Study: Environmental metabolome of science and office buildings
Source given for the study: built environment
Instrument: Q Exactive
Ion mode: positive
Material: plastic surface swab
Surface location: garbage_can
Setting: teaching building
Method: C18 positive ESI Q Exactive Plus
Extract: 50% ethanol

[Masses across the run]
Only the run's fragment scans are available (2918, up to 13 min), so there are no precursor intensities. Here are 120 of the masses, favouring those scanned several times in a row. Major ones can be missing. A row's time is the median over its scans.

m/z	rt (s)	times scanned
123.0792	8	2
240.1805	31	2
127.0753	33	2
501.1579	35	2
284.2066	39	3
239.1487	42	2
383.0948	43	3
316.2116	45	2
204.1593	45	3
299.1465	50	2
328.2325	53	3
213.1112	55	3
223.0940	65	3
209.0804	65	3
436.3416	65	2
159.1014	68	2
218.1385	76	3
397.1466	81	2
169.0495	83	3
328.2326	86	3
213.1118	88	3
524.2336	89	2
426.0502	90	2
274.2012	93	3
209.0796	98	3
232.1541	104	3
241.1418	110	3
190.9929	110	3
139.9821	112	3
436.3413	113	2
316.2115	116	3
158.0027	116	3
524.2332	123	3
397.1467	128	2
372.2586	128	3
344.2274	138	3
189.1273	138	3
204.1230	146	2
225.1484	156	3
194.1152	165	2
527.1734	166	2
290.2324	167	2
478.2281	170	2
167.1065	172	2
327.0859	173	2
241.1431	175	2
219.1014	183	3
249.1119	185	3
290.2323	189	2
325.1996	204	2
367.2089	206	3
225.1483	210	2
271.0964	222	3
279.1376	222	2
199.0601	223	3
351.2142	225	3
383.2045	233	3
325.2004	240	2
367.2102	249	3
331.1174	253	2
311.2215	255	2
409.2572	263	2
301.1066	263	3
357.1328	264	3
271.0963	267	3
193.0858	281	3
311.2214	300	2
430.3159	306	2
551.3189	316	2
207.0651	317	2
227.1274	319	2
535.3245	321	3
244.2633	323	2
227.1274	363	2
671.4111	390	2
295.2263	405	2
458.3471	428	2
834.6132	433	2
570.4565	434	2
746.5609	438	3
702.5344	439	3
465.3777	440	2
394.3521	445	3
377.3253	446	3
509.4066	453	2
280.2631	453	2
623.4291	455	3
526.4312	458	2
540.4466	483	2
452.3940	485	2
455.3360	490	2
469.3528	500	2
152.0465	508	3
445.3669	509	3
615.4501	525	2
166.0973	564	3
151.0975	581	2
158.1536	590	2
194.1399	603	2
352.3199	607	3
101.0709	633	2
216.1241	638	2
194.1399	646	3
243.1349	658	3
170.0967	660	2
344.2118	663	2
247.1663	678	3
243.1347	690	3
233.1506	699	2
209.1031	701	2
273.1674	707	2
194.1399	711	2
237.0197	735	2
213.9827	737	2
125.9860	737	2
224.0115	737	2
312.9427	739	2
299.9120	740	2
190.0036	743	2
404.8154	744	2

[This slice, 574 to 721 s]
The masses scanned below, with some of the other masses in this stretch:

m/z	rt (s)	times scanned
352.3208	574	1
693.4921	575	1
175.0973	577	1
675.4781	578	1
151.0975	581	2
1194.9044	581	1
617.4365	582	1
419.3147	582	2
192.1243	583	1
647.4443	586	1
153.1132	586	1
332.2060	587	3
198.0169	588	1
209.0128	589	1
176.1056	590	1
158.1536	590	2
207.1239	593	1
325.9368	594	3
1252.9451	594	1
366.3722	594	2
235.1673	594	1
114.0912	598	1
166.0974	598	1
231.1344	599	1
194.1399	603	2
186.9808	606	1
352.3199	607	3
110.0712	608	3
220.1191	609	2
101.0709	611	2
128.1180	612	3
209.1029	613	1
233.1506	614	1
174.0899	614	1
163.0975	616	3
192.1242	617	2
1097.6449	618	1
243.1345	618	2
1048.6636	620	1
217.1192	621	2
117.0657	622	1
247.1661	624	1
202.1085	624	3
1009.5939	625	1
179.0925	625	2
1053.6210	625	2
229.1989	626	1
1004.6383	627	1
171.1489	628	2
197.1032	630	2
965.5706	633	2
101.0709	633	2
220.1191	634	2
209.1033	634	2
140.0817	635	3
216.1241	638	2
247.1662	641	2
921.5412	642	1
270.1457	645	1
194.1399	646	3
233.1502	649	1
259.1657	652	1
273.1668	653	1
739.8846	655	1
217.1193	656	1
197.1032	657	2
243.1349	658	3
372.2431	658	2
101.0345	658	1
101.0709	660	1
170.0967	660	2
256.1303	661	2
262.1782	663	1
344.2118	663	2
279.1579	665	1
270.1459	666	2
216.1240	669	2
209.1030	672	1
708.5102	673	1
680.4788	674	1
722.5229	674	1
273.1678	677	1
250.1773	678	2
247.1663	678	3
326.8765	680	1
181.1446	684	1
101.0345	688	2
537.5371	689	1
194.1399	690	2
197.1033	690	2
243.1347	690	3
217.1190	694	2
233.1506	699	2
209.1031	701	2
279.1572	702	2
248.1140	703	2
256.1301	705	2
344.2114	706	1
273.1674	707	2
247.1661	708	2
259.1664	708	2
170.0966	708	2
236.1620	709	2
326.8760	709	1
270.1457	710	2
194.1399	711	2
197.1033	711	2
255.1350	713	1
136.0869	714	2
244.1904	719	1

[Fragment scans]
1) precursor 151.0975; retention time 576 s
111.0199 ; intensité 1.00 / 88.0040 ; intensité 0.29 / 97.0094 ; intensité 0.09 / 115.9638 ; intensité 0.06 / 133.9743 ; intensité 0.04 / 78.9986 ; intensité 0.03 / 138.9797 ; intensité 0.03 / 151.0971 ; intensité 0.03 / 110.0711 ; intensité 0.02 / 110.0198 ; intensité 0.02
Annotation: Best ion formula, uncertain: C7H11N4+. This scan alone may not settle the call. Much of the strong signal is not assigned to this ion.

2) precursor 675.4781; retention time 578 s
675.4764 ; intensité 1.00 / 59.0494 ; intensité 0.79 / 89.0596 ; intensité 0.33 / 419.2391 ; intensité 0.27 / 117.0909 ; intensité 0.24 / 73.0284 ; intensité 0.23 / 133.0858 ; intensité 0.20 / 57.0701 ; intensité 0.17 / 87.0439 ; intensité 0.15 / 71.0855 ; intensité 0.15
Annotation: By mass alone: 133.0858 C6H13O3+, 117.0909 C6H13O2+, 89.0596 C4H9O2+, 87.0439 C4H7O2+, 73.0284 C3H5O2+, 71.0855 C5H11+, 59.0494 C3H7O+, 57.0701 C4H9+. Commonly read as 133.0858 (polyethylene glycol unit), 89.0596 (polyethylene glycol unit), though other structures fit. No confident formula. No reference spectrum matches.

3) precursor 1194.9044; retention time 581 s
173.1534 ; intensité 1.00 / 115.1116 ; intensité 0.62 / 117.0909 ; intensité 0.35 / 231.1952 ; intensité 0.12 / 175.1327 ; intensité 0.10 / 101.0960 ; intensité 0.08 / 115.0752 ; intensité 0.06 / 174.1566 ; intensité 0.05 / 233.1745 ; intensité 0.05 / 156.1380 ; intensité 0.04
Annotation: By mass alone: 173.1534 C10H21O2+, 117.0909 C6H13O2+, 115.1116 C7H15O+, 115.0752 C6H11O2+, 101.0960 C6H13O+. No confident formula. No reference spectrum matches.

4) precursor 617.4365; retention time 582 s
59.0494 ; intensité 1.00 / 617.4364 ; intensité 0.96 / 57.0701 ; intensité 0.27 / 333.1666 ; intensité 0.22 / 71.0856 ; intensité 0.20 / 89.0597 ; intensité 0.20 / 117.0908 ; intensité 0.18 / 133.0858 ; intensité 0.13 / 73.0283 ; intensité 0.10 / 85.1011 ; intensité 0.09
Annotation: By mass alone: 133.0858 C6H13O3+, 117.0908 C6H13O2+, 89.0597 C4H9O2+, 85.1011 C6H13+, 73.0283 C3H5O2+, 71.0856 C5H11+, 59.0494 C3H7O+, 57.0701 C4H9+. Commonly read as 89.0597 (polyethylene glycol unit), though other structures fit. Formula candidates: C32H61N2O9+ 0.21. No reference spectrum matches.

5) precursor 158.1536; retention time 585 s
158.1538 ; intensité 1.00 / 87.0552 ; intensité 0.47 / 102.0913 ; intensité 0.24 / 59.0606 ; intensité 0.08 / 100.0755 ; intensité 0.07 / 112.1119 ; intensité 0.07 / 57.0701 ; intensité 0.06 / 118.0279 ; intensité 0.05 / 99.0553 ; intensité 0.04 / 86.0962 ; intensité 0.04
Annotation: C9H20NO+; most likely C9H19NO as [M+H]+. No structure assigned.

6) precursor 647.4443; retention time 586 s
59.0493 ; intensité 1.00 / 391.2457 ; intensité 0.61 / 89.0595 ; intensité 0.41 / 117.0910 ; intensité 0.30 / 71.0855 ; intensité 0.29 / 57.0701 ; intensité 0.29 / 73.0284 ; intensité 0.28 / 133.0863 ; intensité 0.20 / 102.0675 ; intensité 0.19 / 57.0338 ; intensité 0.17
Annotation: By mass alone: 133.0863 C6H13O3+, 117.0910 C6H13O2+, 89.0595 C4H9O2+, 73.0284 C3H5O2+, 71.0855 C5H11+, 59.0493 C3H7O+, 57.0701 C4H9+, 57.0338 C3H5O+. Commonly read as 133.0863 (polyethylene glycol unit), 89.0595 (polyethylene glycol unit), though other structures fit. No confident formula. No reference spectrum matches.

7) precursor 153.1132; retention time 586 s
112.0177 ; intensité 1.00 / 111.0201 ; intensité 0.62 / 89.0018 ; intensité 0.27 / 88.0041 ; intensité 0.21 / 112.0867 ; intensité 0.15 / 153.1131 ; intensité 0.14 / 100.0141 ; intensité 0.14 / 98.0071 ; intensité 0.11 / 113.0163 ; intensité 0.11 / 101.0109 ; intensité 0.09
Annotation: Ion formula C7H13N4+; adduct and structure open. This scan alone may not settle the call. Much of the strong signal is not assigned to this ion.

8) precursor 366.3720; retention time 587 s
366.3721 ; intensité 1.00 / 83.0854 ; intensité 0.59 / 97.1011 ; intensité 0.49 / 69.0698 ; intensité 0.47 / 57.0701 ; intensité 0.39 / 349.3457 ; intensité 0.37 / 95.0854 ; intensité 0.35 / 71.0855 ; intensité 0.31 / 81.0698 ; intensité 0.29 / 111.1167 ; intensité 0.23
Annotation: C24H48NO+; most likely C24H47NO as [M+H]+. No structure assigned. Class: Fatty Acyls.
Peak assignments:
m/z 57.0701 C4H9+
m/z 69.0698 C5H9+
m/z 71.0855 C5H11+
m/z 81.0698 C6H9+
m/z 83.0854 C6H11+
m/z 95.0854 C7H11+
m/z 97.1011 C7H13+
m/z 111.1167 C8H15+
m/z 349.3457 C24H45O+ (NH3 lost)
m/z 366.3721 precursor

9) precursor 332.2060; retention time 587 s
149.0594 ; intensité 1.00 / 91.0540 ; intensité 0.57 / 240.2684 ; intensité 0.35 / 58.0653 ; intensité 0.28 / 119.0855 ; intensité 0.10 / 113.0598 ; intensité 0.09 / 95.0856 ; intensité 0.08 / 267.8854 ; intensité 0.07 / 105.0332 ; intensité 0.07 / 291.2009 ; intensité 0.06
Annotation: Best ion formula, uncertain: C16H30NO6+. The call may need more than this one scan.
Peak assignments:
m/z 58.0653 C3H8N+
m/z 91.0540 C7H7+
m/z 95.0856 C7H11+
m/z 105.0332 C7H5O+
m/z 113.0598 C6H9O2+
m/z 119.0855 C9H11+
m/z 149.0594 C9H9O2+

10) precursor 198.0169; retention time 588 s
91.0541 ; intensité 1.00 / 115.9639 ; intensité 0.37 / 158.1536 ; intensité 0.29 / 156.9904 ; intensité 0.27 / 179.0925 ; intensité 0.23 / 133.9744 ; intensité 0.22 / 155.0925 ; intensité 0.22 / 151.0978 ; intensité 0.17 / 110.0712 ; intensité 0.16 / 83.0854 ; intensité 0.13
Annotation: No confident formula. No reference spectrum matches.

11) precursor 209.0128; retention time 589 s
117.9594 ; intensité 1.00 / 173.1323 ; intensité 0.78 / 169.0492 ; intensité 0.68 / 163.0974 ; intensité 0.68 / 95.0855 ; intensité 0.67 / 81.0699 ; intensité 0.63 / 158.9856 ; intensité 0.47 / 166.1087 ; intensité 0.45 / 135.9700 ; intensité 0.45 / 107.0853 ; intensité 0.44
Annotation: No confident formula. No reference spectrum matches.

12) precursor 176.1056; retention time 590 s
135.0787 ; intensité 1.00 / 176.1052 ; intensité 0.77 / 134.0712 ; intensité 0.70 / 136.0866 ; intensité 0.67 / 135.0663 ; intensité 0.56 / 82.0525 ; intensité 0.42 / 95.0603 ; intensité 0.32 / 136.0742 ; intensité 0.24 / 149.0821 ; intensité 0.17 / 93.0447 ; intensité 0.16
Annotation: By mass alone: 149.0821 C7H9N4+, 136.0866 C7H10N3+, 135.0663 C6H7N4+, 134.0712 C7H8N3+. No confident formula. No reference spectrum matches.

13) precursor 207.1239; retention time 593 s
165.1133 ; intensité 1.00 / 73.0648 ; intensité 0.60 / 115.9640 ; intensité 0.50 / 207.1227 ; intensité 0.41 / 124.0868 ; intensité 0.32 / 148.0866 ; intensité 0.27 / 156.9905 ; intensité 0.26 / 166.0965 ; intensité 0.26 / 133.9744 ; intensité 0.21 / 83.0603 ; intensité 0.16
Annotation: Best ion formula, uncertain: C10H15N4O+.
Peak assignments:
m/z 73.0648 C4H9O+ (C6H6N4 lost)
m/z 83.0603 C4H7N2+ (C6H8N2O lost)
m/z 124.0868 C6H10N3+ (C4H5NO lost)
m/z 148.0866 C8H10N3+ (C2H5NO lost)
m/z 165.1133 C8H13N4+ (C2H2O lost)
m/z 166.0965 C8H12N3O+ (C2H3N lost)
m/z 207.1227 precursor

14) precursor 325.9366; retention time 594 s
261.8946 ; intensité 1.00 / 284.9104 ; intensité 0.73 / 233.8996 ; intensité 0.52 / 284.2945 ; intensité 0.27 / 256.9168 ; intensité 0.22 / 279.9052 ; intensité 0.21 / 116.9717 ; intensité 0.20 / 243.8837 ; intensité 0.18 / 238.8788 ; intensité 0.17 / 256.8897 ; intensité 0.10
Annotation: Likely inorganic or metal-containing ion.

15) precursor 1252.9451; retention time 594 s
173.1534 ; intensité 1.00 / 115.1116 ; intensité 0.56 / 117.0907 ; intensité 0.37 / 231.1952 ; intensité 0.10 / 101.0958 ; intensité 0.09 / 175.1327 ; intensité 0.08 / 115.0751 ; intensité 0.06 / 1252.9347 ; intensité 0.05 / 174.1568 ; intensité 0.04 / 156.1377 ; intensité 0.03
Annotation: By mass alone: 173.1534 C10H21O2+, 117.0907 C6H13O2+, 115.1116 C7H15O+, 115.0751 C6H11O2+, 101.0958 C6H13O+. No confident formula. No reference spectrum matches.

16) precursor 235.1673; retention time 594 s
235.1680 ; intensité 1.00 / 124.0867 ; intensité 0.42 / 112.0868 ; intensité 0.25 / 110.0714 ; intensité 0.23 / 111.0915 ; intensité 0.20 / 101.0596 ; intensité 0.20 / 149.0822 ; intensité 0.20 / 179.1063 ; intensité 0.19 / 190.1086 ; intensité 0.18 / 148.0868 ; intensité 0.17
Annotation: Mass differences fit C2H7N to 190.1086. By mass alone: 149.0822 C7H9N4+, 148.0868 C8H10N3+, 124.0867 C6H10N3+, 112.0868 C5H10N3+, 110.0714 C5H8N3+, 101.0596 C5H9O2+. Commonly read as 110.0714 (histidine immonium), though other structures fit. Formula candidates: C11H19N6+ 0.38. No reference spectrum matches.

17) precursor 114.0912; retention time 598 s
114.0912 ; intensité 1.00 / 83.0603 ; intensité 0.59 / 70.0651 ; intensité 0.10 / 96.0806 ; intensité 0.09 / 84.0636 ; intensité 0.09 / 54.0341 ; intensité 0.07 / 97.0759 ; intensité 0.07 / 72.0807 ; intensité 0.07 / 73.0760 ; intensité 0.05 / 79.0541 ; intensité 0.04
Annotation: C6H12NO+; most likely C6H11NO as [M+H]+. No structure assigned.

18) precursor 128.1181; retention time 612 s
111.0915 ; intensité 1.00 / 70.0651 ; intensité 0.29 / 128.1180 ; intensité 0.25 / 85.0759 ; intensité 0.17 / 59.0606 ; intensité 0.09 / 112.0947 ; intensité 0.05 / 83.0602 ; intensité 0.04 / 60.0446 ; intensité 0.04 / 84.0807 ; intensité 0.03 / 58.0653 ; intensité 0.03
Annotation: Ion formula C6H14N3+; adduct and structure open.
Peak assignments:
m/z 59.0606 C2H7N2+ (C4H7N lost)
m/z 70.0651 C4H8N+ (C2H6N2 lost)
m/z 83.0602 C4H7N2+ (C2H7N lost)
m/z 85.0759 C4H9N2+ (C2H5N lost)
m/z 111.0915 C6H11N2+ (NH3 lost)
m/z 128.1180 precursor
Chance of each structure for C6H13N3 [M+H]+:
2-(2-methyl-4,5-dihydroimidazol-1-yl)ethanamine, CC1=NCCN1CCN, p=0.10
not listed, p=0.90

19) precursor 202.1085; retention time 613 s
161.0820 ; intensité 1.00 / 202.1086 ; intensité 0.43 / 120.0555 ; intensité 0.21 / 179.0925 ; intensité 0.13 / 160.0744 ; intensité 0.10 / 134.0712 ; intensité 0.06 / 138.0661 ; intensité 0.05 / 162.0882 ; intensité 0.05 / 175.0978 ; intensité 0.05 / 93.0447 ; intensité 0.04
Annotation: Ion formula C10H12N5+; adduct and structure open.
Peak assignments:
m/z 93.0447 C5H5N2+ (C5H7N3 lost)
m/z 120.0555 C6H6N3+ (C4H6N2 lost)
m/z 134.0712 C7H8N3+ (C3H4N2 lost)
m/z 161.0820 C8H9N4+ (C2H3N lost)
m/z 175.0978 C9H11N4+ (HCN lost)
m/z 202.1086 precursor

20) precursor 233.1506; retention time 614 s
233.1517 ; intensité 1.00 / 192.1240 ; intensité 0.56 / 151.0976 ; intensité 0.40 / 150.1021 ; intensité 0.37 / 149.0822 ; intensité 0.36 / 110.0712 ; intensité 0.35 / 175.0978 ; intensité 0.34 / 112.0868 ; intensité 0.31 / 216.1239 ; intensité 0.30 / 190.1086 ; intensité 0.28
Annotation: Ion formula C11H17N6+; adduct and structure open. This ion alone may not settle the call.
Peak assignments:
m/z 110.0712 C5H8N3+ (C6H9N3 lost)
m/z 112.0868 C5H10N3+ (C6H7N3 lost)
m/z 149.0822 C7H9N4+ (C4H8N2 lost)
m/z 150.1021 C8H12N3+ (C3H5N3 lost)
m/z 151.0976 C7H11N4+ (C4H6N2 lost)
m/z 175.0978 C9H11N4+ (C2H6N2 lost)
m/z 190.1086 C9H12N5+ (C2H5N lost)
m/z 192.1240 C9H14N5+ (C2H3N lost)
m/z 216.1239 C11H14N5+ (NH3 lost)
m/z 233.1517 precursor

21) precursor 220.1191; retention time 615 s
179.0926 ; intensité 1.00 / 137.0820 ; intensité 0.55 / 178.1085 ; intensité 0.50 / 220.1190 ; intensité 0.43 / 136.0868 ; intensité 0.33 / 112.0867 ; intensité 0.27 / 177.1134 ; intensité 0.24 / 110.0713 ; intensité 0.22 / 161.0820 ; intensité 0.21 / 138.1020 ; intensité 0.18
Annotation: Best ion formula, uncertain: C10H14N5O+.
Peak assignments:
m/z 110.0713 C5H8N3+ (C5H6N2O lost)
m/z 112.0867 C5H10N3+ (C5H4N2O lost)
m/z 136.0868 C7H10N3+ (C3H4N2O lost)
m/z 137.0820 C6H9N4+ (C4H5NO lost)
m/z 138.1020 C7H12N3+ (C3H2N2O lost)
m/z 161.0820 C8H9N4+ (C2H5NO lost)
m/z 178.1085 C8H12N5+ (C2H2O lost)
m/z 179.0926 C8H11N4O+ (C2H3N lost)
m/z 220.1190 precursor

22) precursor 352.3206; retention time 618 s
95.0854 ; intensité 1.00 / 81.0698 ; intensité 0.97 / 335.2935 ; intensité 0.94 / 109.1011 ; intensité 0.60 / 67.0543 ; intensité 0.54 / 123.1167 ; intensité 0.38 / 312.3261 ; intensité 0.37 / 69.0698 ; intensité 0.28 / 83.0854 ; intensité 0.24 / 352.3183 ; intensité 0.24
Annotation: Ion formula C22H42NO2+; adduct and structure open.
Peak assignments:
m/z 67.0543 C5H7+
m/z 69.0698 C5H9+
m/z 81.0698 C6H9+
m/z 83.0854 C6H11+
m/z 95.0854 C7H11+
m/z 109.1011 C8H13+
m/z 123.1167 C9H15+
m/z 335.2935 C22H39O2+ (NH3 lost)
m/z 352.3183 precursor

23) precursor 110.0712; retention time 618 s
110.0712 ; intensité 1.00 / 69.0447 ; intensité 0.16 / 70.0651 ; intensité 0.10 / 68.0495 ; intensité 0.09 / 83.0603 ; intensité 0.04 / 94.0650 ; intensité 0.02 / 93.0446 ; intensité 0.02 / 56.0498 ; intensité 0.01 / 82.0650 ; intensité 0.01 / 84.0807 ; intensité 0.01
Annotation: Ion formula C5H8N3+; adduct and structure open.
Peak assignments:
m/z 56.0498 C3H6N+ (C2H2N2 lost)
m/z 68.0495 C4H6N+ (CH2N2 lost)
m/z 69.0447 C3H5N2+ (C2H3N lost)
m/z 70.0651 C4H8N+ (CN2 lost)
m/z 83.0603 C4H7N2+ (HCN lost)
m/z 93.0446 C5H5N2+ (NH3 lost)
m/z 110.0712 precursor

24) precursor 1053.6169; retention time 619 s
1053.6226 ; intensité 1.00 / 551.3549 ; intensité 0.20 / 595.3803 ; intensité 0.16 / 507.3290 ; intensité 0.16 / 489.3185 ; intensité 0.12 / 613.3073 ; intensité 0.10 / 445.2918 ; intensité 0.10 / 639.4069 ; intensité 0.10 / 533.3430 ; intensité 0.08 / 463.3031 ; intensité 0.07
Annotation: No confident formula. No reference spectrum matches.

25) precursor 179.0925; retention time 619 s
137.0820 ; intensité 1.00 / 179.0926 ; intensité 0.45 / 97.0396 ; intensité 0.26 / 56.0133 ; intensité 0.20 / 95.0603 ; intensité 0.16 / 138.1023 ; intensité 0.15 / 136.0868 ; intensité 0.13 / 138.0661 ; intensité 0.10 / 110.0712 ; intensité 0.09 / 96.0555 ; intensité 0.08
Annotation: Ion formula C8H11N4O+; adduct and structure open.
Peak assignments:
m/z 56.0133 C2H2NO+ (C6H9N3 lost)
m/z 95.0603 C5H7N2+ (C3H4N2O lost)
m/z 96.0555 C4H6N3+ (C4H5NO lost)
m/z 97.0396 C4H5N2O+ (C4H6N2 lost)
m/z 110.0712 C5H8N3+ (C3H3NO lost)
m/z 136.0868 C7H10N3+ (HNCO lost)
m/z 137.0820 C6H9N4+ (C2H2O lost)
m/z 138.0661 C6H8N3O+ (C2H3N lost)
m/z 179.0926 precursor

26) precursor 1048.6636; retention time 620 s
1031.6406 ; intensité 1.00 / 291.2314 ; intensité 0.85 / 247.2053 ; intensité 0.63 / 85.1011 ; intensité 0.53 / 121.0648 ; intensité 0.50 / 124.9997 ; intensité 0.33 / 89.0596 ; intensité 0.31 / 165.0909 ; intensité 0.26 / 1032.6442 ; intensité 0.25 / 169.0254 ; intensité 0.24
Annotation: C54H99NO16P+; most likely C54H95O16P as [M+NH4]+. No structure assigned.
Peak assignments:
m/z 85.1011 C6H13+
m/z 121.0648 C8H9O+
m/z 124.9997 C2H6O4P+
m/z 165.0909 C10H13O2+
m/z 169.0254 C4H10O5P+
m/z 247.2053 C17H27O+
m/z 291.2314 C19H31O2+
m/z 1031.6406 C54H96O16P+ (NH3 lost)
Chance of each structure for C54H95O16P [M+NH4]+:
CCCCCCCCCc1ccc(OCCOCCOCCOCCOCCOCCOP(=O)(O)OCCOCCOCCOCCOCCOCCOc2ccc(CCCCCCCCC)cc2)cc1 (in silico), p=0.11
CCCCCCCCCc1ccccc1OCCOCCOCCOCCOCCOCCOP(=O)(O)OCCOCCOCCOCCOCCOCCOc1ccccc1CCCCCCCCC, p=0.08
CCC(C)CCC(CC)c1ccc(OCCOCCOCCOCCOCCOCCOP(=O)(O)OCCOCCOCCOCCOCCOCCOc2ccc(C(CC)CCC(C)CC)cc2)cc1, p=0.06
not listed, p=0.75

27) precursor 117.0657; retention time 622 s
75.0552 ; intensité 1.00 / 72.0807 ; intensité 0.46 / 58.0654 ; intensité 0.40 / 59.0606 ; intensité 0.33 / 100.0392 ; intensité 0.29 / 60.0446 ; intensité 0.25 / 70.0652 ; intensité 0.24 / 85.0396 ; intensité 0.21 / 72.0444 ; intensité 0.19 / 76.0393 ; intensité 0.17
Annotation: C4H9N2O2+; most likely C4H8N2O2 as [M+H]+. No structure assigned.
Peak assignments:
m/z 58.0654 C3H8N+ (CHNO2 lost)
m/z 59.0606 C2H7N2+ (C2H2O2 lost)
m/z 60.0446 C2H6NO+ (C2H3NO lost)
m/z 72.0444 C3H6NO+ (CH3NO lost)
m/z 75.0552 C2H7N2O+ (C2H2O lost)
m/z 76.0393 C2H6NO2+ (C2H3N lost)
m/z 85.0396 C3H5N2O+ (CH4O lost)
m/z 100.0392 C4H6NO2+ (NH3 lost)

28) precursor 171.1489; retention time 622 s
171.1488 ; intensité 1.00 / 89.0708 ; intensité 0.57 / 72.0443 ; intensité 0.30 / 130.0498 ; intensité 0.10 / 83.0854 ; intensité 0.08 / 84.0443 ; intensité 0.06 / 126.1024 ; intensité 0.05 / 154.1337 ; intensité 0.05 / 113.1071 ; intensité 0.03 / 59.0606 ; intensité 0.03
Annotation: C9H19N2O+; most likely C9H18N2O as [M+H]+. No structure assigned.
Peak assignments:
m/z 59.0606 C2H7N2+ (C7H12O lost)
m/z 72.0443 C3H6NO+ (C6H13N lost)
m/z 83.0854 C6H11+ (C3H8N2O lost)
m/z 84.0443 C4H6NO+ (C5H13N lost)
m/z 89.0708 C3H9N2O+ (C6H10 lost)
m/z 113.1071 C6H13N2+ (C3H6O lost)
m/z 171.1488 precursor
Chance of each structure for C9H18N2O [M+H]+:
3-Cyclohexyl-1,1-dimethylurea, CN(C)C(=O)NC1CCCCC1, p=0.25
not listed, p=0.75

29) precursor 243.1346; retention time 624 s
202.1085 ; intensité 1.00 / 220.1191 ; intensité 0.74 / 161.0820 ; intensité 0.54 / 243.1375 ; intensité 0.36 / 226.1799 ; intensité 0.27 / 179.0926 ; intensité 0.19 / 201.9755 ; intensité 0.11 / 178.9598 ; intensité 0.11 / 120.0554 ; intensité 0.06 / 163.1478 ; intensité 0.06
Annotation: Ion formula C12H15N6+; adduct and structure open. This ion alone may not settle the call.
Peak assignments:
m/z 120.0554 C6H6N3+ (C6H9N3 lost)
m/z 161.0820 C8H9N4+ (C4H6N2 lost)
m/z 202.1085 C10H12N5+ (C2H3N lost)
m/z 243.1375 precursor

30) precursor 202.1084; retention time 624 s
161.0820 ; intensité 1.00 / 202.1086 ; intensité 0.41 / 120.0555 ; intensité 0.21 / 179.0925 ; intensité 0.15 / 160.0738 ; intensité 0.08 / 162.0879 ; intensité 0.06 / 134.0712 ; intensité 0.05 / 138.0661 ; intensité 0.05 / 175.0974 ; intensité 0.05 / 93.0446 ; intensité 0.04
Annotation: Ion formula C10H12N5+; adduct and structure open.
Peak assignments:
m/z 93.0446 C5H5N2+ (C5H7N3 lost)
m/z 120.0555 C6H6N3+ (C4H6N2 lost)
m/z 134.0712 C7H8N3+ (C3H4N2 lost)
m/z 161.0820 C8H9N4+ (C2H3N lost)
m/z 175.0974 C9H11N4+ (HCN lost)
m/z 202.1086 precursor

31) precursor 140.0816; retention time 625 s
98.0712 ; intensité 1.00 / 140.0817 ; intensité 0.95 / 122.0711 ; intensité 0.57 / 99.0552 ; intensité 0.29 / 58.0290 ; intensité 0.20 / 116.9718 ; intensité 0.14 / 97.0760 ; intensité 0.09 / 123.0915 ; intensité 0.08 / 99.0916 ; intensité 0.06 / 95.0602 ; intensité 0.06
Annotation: Ion formula C6H10N3O+; adduct and structure open.
Peak assignments:
m/z 58.0290 C2H4NO+ (C4H6N2 lost)
m/z 95.0602 C5H7N2+ (CH3NO lost)
m/z 97.0760 C5H9N2+ (HNCO lost)
m/z 98.0712 C4H8N3+ (C2H2O lost)
m/z 99.0552 C4H7N2O+ (C2H3N lost)
m/z 122.0711 C6H8N3+ (H2O lost)
m/z 140.0817 precursor

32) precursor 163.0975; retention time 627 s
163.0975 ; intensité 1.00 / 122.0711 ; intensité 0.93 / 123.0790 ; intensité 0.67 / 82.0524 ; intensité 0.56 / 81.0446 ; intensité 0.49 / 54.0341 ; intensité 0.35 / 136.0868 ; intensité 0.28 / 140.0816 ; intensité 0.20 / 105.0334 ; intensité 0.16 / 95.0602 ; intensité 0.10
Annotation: Ion formula C8H11N4+; adduct and structure open.
Peak assignments:
m/z 54.0341 C3H4N+ (C5H7N3 lost)
m/z 81.0446 C4H5N2+ (C4H6N2 lost)
m/z 95.0602 C5H7N2+ (C3H4N2 lost)
m/z 122.0711 C6H8N3+ (C2H3N lost)
m/z 123.0790 C6H9N3+•
m/z 136.0868 C7H10N3+ (HCN lost)
m/z 163.0975 precursor

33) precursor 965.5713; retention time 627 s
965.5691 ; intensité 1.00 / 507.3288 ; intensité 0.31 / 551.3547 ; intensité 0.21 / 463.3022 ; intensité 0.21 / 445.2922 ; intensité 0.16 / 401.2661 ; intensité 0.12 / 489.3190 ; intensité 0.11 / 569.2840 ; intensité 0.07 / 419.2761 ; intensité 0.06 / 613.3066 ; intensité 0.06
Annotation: No confident formula. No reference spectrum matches.

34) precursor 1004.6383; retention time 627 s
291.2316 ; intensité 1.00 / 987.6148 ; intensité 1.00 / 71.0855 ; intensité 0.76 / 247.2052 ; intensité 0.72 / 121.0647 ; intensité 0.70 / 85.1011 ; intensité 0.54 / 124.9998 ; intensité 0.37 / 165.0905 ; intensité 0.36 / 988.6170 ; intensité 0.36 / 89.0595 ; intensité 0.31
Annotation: By mass alone: 121.0647 C8H9O+, 89.0595 C4H9O2+, 85.1011 C6H13+, 71.0855 C5H11+. Commonly read as 89.0595 (polyethylene glycol unit), though other structures fit. No confident formula. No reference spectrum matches.

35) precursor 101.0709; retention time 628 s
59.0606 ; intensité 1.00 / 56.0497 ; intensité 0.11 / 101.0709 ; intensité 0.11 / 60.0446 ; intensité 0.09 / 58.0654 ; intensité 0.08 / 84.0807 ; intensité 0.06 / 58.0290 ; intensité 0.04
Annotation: C4H9N2O+; most likely C4H8N2O as [M+H]+. No structure assigned.
Peak assignments:
m/z 56.0497 C3H6N+ (CH3NO lost)
m/z 58.0290 C2H4NO+ (C2H5N lost)
m/z 58.0654 C3H8N+ (HNCO lost)
m/z 59.0606 C2H7N2+ (C2H2O lost)
m/z 60.0446 C2H6NO+ (C2H3N lost)
m/z 101.0709 precursor

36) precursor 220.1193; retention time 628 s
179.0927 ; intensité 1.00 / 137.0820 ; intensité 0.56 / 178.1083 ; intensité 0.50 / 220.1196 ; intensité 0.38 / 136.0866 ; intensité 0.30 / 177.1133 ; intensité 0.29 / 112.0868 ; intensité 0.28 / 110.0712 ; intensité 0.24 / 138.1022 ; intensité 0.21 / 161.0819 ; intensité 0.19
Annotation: Best ion formula, uncertain: C10H14N5O+.
Peak assignments:
m/z 110.0712 C5H8N3+ (C5H6N2O lost)
m/z 112.0868 C5H10N3+ (C5H4N2O lost)
m/z 136.0866 C7H10N3+ (C3H4N2O lost)
m/z 137.0820 C6H9N4+ (C4H5NO lost)
m/z 138.1022 C7H12N3+ (C3H2N2O lost)
m/z 161.0819 C8H9N4+ (C2H5NO lost)
m/z 178.1083 C8H12N5+ (C2H2O lost)
m/z 179.0927 C8H11N4O+ (C2H3N lost)
m/z 220.1196 precursor

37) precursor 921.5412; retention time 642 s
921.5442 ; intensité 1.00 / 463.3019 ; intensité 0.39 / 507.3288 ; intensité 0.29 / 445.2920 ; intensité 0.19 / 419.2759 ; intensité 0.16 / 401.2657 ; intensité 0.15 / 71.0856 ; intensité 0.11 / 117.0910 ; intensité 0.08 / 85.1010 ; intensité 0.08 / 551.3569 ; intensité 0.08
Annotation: By mass alone: 117.0910 C6H13O2+, 85.1010 C6H13+, 71.0856 C5H11+. No confident formula. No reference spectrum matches.

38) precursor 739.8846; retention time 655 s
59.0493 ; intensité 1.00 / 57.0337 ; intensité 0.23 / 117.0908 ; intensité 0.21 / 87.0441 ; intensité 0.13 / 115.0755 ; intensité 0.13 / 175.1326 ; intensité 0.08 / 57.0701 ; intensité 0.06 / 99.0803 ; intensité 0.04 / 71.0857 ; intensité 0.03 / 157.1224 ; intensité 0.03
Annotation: By mass alone: 117.0908 C6H13O2+, 115.0755 C6H11O2+, 87.0441 C4H7O2+, 59.0493 C3H7O+, 57.0701 C4H9+, 57.0337 C3H5O+. No confident formula. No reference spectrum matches.

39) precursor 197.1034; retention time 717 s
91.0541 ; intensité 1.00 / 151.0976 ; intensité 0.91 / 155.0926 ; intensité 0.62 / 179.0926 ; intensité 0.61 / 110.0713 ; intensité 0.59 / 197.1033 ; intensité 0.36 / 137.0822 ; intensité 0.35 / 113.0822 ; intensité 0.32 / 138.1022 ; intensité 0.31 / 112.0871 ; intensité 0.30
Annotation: Ion formula C8H13N4O2+; adduct and structure open.
Peak assignments:
m/z 110.0713 C5H8N3+ (C3H5NO2 lost)
m/z 112.0871 C5H10N3+ (C3H3NO2 lost)
m/z 113.0822 C4H9N4+ (C4H4O2 lost)
m/z 137.0822 C6H9N4+ (C2H4O2 lost)
m/z 138.1022 C7H12N3+ (CHNO2 lost)
m/z 151.0976 C7H11N4+ (CH2O2 lost)
m/z 155.0926 C6H11N4O+ (C2H2O lost)
m/z 179.0926 C8H11N4O+ (H2O lost)
m/z 197.1033 precursor

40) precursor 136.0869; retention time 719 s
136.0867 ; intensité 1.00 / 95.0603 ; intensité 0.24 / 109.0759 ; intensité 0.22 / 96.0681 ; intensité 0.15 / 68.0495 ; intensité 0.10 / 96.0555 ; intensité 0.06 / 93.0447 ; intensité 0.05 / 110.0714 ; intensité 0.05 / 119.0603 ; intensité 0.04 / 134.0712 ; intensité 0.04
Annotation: Ion formula C7H10N3+; adduct and structure open.
Peak assignments:
m/z 68.0495 C4H6N+ (C3H4N2 lost)
m/z 93.0447 C5H5N2+ (C2H5N lost)
m/z 95.0603 C5H7N2+ (C2H3N lost)
m/z 96.0555 C4H6N3+ (C3H4 lost)
m/z 109.0759 C6H9N2+ (HCN lost)
m/z 110.0714 C5H8N3+ (C2H2 lost)
m/z 119.0603 C7H7N2+ (NH3 lost)
m/z 136.0867 precursor

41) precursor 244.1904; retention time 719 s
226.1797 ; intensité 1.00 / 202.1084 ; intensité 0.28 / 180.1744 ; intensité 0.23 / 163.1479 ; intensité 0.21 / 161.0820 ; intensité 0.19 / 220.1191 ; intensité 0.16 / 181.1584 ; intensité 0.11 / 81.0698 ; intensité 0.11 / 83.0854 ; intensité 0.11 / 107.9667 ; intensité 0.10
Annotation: C13H26NO3+; most likely C13H25NO3 as [M+H]+. No structure assigned.
Peak assignments:
m/z 81.0698 C6H9+ (C7H17NO3 lost)
m/z 83.0854 C6H11+ (C7H15NO3 lost)
m/z 163.1479 C12H19+
m/z 180.1744 C12H22N+ (CH2O2 + H2O lost)
m/z 181.1584 C12H21O+ (CH5NO2 lost)
m/z 226.1797 C13H24NO2+ (H2O lost)
Chance of each structure for C13H25NO3 [M+H]+:
13-amino-13-oxotridecanoic acid, NC(=O)CCCCCCCCCCCC(=O)O (in silico), p=0.13
12-formamidododecanoic acid, O=CNCCCCCCCCCCCC(=O)O, p=0.03
not listed, p=0.84

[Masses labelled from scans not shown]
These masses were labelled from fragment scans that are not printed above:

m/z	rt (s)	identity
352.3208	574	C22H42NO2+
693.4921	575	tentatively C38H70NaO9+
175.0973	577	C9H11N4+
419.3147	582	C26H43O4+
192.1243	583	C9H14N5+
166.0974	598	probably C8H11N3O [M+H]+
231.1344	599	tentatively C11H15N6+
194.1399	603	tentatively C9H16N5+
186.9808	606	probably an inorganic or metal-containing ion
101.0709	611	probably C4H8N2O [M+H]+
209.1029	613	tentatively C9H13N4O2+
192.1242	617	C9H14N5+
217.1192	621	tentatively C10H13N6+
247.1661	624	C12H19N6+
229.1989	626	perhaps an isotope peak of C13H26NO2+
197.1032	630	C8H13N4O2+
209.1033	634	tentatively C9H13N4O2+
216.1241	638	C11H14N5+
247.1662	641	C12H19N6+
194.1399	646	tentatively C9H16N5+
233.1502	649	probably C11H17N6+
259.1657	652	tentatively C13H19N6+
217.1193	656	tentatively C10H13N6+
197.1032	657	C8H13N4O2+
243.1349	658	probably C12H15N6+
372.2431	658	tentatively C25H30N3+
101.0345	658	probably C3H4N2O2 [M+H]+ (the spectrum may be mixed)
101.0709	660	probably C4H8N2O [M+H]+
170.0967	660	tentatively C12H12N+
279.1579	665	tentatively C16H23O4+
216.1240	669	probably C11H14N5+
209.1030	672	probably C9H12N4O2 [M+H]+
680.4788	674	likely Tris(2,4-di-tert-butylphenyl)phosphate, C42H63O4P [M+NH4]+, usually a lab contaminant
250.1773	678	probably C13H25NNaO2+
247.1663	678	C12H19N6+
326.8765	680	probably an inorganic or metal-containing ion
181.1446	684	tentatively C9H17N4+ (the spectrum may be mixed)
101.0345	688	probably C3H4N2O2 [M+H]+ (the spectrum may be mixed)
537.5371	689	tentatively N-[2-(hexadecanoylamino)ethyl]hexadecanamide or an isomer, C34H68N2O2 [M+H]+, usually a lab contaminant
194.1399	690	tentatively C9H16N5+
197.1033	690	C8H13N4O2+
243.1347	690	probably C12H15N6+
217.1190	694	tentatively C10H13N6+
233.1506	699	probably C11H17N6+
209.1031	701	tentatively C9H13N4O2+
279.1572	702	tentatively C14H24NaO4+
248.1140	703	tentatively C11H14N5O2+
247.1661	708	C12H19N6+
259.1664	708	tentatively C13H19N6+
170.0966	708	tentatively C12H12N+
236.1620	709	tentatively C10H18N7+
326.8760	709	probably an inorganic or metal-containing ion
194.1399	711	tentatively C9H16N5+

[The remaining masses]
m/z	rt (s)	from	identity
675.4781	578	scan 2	unassigned
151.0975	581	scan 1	tentatively C7H11N4+ (the spectrum may be mixed)
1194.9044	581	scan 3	unassigned
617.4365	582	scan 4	unassigned
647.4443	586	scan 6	unassigned
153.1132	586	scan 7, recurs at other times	probably C7H13N4+ (the spectrum may be mixed) (perhaps background, or a peak's tail)
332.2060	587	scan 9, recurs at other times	tentatively C16H30NO6+ (perhaps background, or a peak's tail)
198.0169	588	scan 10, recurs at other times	unassigned (perhaps background, or a peak's tail)
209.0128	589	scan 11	unassigned
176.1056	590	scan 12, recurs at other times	unassigned (perhaps background, or a peak's tail)
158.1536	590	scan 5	probably C9H19NO [M+H]+
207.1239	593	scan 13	tentatively C10H15N4O+
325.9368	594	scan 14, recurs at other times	probably an inorganic or metal-containing ion (perhaps background, or a peak's tail)
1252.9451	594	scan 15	unassigned
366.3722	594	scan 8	probably C24H47NO [M+H]+
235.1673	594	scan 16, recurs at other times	unassigned (perhaps background, or a peak's tail)
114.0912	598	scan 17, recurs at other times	probably C6H11NO [M+H]+ (perhaps background, or a peak's tail)
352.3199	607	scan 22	C22H42NO2+
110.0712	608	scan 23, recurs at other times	C5H8N3+ (perhaps background, or a peak's tail)
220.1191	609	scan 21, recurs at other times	tentatively C10H14N5O+ (perhaps background, or a peak's tail)
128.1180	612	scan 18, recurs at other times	C6H14N3+ (perhaps background, or a peak's tail)
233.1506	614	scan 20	probably C11H17N6+
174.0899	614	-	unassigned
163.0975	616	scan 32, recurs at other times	C8H11N4+ (perhaps background, or a peak's tail)
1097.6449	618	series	probably a PEG-type polymer or detergent, one of a series 44.026 Da apart in neutral mass
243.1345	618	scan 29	probably C12H15N6+
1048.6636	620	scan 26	probably C54H95O16P [M+NH4]+
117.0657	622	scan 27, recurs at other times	probably C4H8N2O2 [M+H]+ (perhaps background, or a peak's tail)
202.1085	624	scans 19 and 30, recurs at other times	C10H12N5+ (perhaps background, or a peak's tail)
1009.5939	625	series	probably a PEG-type polymer or detergent, one of a series 44.026 Da apart in neutral mass
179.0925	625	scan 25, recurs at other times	C8H11N4O+ (perhaps background, or a peak's tail)
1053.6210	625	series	probably a PEG-type polymer or detergent, one of a series 44.026 Da apart in neutral mass
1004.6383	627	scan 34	unassigned
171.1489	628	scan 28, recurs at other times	probably C9H18N2O [M+H]+ (perhaps background, or a peak's tail)
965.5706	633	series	probably a PEG-type polymer or detergent, one of a series 44.026 Da apart in neutral mass
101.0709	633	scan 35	probably C4H8N2O [M+H]+
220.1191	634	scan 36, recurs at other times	tentatively C10H14N5O+ (perhaps background, or a peak's tail)
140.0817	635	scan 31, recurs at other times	C6H10N3O+ (perhaps background, or a peak's tail)
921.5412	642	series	probably a PEG-type polymer or detergent, one of a series 44.026 Da apart in neutral mass
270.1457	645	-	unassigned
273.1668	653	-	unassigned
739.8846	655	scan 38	unassigned
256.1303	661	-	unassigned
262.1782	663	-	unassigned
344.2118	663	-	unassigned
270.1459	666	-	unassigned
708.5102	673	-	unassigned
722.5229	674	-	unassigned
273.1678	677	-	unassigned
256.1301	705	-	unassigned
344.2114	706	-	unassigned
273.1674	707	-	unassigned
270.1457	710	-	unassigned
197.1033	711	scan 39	C8H13N4O2+
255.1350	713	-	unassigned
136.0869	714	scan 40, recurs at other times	C7H10N3+ (perhaps background, or a peak's tail)
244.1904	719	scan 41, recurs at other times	probably C13H25NO3 [M+H]+ (perhaps background, or a peak's tail)